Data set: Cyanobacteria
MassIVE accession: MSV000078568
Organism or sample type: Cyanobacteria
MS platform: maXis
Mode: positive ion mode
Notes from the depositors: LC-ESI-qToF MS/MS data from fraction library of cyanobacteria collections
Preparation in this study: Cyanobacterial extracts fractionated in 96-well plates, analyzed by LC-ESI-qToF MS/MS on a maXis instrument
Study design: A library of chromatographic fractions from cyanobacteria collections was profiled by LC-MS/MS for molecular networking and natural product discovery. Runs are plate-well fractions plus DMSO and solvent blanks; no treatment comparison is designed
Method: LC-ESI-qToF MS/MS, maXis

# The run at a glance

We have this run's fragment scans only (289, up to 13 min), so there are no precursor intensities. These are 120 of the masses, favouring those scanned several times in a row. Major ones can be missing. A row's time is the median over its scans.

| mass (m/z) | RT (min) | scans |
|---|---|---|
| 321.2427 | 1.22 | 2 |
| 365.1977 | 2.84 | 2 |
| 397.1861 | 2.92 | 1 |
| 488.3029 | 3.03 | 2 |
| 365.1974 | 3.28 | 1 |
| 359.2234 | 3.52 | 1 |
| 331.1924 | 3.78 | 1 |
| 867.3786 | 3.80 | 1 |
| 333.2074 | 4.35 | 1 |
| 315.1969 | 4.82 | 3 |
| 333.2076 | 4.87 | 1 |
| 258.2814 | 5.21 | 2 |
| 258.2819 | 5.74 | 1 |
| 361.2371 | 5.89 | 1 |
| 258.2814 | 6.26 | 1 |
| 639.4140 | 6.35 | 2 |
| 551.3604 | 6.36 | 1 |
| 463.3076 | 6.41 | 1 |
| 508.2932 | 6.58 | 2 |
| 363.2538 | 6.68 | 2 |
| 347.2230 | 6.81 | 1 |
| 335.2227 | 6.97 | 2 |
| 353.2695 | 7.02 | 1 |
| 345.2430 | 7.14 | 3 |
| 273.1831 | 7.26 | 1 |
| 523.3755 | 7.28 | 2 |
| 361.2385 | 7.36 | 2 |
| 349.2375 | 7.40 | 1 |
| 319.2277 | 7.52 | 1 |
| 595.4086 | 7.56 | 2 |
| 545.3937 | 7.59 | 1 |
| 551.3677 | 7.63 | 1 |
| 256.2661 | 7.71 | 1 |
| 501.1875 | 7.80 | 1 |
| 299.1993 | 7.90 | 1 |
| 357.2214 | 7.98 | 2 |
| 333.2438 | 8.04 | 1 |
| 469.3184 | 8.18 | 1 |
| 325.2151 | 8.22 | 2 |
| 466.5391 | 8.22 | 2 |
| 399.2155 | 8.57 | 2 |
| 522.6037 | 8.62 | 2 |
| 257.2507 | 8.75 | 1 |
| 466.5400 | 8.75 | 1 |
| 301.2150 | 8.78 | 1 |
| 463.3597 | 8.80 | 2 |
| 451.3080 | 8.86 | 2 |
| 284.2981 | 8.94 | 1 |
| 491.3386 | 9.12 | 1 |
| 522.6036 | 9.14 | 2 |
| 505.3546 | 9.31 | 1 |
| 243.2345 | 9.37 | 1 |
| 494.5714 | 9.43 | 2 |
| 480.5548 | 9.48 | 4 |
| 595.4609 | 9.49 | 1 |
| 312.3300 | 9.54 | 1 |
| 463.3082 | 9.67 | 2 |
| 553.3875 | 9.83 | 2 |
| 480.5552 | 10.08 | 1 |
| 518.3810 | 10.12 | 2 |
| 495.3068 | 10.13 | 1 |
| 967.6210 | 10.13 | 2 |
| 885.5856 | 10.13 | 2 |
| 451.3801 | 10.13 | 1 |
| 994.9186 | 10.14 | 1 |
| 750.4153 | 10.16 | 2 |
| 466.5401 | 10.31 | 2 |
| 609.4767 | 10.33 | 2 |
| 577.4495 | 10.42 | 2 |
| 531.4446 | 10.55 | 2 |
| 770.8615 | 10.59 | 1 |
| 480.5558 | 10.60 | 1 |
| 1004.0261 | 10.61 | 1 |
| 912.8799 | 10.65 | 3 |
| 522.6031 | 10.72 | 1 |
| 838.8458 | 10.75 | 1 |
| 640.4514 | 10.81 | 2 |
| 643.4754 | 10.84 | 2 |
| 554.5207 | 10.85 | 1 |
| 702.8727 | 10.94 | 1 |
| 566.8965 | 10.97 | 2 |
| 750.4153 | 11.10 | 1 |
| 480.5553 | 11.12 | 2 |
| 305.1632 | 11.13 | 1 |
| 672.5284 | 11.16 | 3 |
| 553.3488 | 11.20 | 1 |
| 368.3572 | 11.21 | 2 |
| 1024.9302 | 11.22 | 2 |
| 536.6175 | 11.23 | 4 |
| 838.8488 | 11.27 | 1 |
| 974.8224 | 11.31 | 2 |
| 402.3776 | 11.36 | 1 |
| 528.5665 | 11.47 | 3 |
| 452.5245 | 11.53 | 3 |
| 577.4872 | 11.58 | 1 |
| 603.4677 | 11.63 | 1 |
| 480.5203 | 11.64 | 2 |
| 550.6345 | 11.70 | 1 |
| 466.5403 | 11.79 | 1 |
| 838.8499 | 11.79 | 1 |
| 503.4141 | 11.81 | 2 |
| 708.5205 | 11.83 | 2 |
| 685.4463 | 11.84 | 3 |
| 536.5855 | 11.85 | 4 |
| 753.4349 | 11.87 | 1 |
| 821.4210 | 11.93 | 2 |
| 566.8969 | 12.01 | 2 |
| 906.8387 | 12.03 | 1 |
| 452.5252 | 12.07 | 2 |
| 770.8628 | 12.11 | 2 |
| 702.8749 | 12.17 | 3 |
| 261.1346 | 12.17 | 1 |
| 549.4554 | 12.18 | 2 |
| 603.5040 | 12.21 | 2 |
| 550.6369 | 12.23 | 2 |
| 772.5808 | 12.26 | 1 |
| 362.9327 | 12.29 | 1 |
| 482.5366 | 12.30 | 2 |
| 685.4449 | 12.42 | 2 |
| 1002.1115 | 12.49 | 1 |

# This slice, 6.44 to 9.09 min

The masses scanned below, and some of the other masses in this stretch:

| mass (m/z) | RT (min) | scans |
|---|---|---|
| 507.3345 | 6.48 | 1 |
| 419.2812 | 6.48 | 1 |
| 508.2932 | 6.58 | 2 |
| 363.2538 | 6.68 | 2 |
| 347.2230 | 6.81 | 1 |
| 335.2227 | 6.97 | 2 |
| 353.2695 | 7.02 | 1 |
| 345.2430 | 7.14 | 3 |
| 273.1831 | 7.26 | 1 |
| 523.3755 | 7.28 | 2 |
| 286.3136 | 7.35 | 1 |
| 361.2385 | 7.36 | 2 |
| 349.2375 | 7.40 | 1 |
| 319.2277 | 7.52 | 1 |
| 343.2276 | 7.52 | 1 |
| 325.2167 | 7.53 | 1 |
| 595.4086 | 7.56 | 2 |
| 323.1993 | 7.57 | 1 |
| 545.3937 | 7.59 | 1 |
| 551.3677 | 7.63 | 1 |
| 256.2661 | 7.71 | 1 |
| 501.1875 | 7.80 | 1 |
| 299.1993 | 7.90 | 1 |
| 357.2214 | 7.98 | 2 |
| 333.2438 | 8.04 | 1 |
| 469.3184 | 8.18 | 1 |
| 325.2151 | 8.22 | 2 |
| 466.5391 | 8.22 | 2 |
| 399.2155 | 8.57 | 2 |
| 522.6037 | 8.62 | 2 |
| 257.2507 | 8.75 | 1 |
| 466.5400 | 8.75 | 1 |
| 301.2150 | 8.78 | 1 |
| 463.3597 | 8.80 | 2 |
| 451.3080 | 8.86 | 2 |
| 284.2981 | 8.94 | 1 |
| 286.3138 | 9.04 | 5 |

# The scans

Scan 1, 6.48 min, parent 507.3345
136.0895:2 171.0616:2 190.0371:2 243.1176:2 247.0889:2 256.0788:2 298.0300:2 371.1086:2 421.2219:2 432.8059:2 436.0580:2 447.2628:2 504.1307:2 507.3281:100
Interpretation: Ion formula probably C29H47O7+. This scan alone may not settle the call.

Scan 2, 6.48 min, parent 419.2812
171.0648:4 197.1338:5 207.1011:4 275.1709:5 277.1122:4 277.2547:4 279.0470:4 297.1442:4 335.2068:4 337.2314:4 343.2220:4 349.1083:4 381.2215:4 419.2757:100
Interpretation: Ion formula probably C23H40NaO5+. Another ion of the same compound would help confirm this.

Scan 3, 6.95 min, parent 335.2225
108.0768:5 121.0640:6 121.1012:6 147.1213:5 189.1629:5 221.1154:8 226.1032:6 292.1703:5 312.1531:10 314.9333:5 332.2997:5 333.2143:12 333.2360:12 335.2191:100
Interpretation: Ion formula probably C18H32NaO4+. Another ion of the same compound would help confirm this.

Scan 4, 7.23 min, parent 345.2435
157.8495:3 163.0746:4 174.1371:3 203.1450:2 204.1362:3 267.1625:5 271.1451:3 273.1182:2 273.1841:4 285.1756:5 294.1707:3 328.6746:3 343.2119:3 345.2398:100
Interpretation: Ion formula probably C22H33O3+. This scan alone may not settle the call.

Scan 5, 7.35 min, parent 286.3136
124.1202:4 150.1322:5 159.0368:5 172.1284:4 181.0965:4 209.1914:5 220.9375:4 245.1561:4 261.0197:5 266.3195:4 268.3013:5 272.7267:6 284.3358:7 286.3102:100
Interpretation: Ion formula probably C18H40NO+. This scan alone may not settle the call.

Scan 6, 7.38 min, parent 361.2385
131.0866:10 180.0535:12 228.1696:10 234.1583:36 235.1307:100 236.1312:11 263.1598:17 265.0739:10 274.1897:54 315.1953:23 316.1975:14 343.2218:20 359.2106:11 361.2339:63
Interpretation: Likely formula C20H34O4 ([M+Na]+, ion C20H34NaO4+). This scan alone may not settle the call. Confidence 0.70.
Peak formulas, by exact mass:
m/z 131.0866 C10H11+
m/z 263.1598 C14H24NaO3+ (C6H10O lost)
m/z 315.1953 C18H28NaO3+ (C2H6O lost)
m/z 343.2218 C20H32NaO3+ (H2O lost)
m/z 361.2339 C20H34NaO4+ (precursor)

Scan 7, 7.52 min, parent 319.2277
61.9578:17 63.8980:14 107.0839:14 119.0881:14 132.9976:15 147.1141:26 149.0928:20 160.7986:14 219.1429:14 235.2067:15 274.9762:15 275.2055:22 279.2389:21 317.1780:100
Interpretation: Ion formula probably C20H31O3+.

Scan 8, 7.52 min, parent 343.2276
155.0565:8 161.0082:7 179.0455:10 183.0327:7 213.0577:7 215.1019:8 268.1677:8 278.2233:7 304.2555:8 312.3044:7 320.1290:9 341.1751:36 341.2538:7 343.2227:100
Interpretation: Ion formula probably C22H31O3+. This scan alone may not settle the call.

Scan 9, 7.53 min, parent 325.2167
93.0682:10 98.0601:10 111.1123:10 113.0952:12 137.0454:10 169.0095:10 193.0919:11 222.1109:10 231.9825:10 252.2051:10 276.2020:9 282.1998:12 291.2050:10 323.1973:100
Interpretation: Ion formula C20H30NaO2+; adduct and structure open. Another ion of the same compound would help confirm this.

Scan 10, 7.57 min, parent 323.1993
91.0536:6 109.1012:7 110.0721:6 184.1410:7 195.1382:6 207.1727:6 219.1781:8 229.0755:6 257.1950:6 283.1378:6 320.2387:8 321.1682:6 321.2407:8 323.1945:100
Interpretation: Ion formula probably C20H28NaO2+. Another ion of the same compound would help confirm this.

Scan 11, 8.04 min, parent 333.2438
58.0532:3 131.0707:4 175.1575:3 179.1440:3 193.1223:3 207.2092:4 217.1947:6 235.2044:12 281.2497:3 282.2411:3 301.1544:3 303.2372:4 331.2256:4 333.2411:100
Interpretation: Ion formula probably C21H33O3+.

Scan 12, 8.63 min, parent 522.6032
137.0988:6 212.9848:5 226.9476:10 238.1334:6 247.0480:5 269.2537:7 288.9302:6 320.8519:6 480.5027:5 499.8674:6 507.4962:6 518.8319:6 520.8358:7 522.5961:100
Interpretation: Ion formula probably C36H76N+. This scan alone may not settle the call.

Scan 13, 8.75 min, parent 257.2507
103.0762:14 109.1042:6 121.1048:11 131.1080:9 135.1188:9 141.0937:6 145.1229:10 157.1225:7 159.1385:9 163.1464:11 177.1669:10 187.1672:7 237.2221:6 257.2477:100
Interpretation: Ion formula probably C16H33O2+. This scan alone may not settle the call.

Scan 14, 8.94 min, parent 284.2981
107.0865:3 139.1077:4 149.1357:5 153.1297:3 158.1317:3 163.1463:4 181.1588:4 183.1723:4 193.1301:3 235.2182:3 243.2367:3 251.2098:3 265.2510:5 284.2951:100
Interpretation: Ion formula probably C18H38NO+. This scan alone may not settle the call.

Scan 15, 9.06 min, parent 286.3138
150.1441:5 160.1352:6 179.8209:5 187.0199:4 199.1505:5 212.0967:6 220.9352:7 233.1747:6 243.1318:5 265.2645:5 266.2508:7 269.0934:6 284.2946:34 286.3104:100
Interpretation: Ion formula probably C18H40NO+. This scan alone may not settle the call.

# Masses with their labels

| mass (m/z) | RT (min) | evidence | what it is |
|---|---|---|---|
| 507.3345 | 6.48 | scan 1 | tentatively C29H47O7+, in a PEG-type series, so probably a contaminant |
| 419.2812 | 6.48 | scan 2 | tentatively C23H40NaO5+, in a PEG-type series, so probably a contaminant |
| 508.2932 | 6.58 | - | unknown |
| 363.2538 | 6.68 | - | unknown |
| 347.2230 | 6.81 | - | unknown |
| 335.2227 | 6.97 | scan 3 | tentatively C18H32NaO4+ |
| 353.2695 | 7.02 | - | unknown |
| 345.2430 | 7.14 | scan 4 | tentatively C22H33O3+ |
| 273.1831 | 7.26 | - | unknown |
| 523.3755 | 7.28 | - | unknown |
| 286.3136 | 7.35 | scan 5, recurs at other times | tentatively C18H40NO+ (perhaps background, or a peak's tail) |
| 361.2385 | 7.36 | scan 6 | probably C20H34O4 [M+Na]+ |
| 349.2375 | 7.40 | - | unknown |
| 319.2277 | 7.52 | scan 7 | tentatively C20H31O3+ |
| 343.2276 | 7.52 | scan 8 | tentatively C22H31O3+ |
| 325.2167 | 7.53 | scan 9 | probably C20H30NaO2+ |
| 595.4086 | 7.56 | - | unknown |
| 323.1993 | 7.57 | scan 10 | tentatively C20H28NaO2+ |
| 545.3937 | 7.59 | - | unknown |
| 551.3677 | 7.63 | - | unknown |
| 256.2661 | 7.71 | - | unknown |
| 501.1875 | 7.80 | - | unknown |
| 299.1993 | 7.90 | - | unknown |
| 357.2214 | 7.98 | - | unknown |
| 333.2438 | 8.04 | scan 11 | tentatively C21H33O3+ |
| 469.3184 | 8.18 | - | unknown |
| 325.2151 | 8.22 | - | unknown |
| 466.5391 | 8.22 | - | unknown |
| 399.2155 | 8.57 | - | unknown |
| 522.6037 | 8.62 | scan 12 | tentatively C36H76N+ |
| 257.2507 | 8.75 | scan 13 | tentatively C16H33O2+ |
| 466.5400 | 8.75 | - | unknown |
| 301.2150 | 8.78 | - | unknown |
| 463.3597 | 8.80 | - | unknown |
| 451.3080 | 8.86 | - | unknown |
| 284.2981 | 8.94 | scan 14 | tentatively C18H38NO+ |
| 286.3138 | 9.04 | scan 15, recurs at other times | tentatively C18H40NO+ (perhaps background, or a peak's tail) |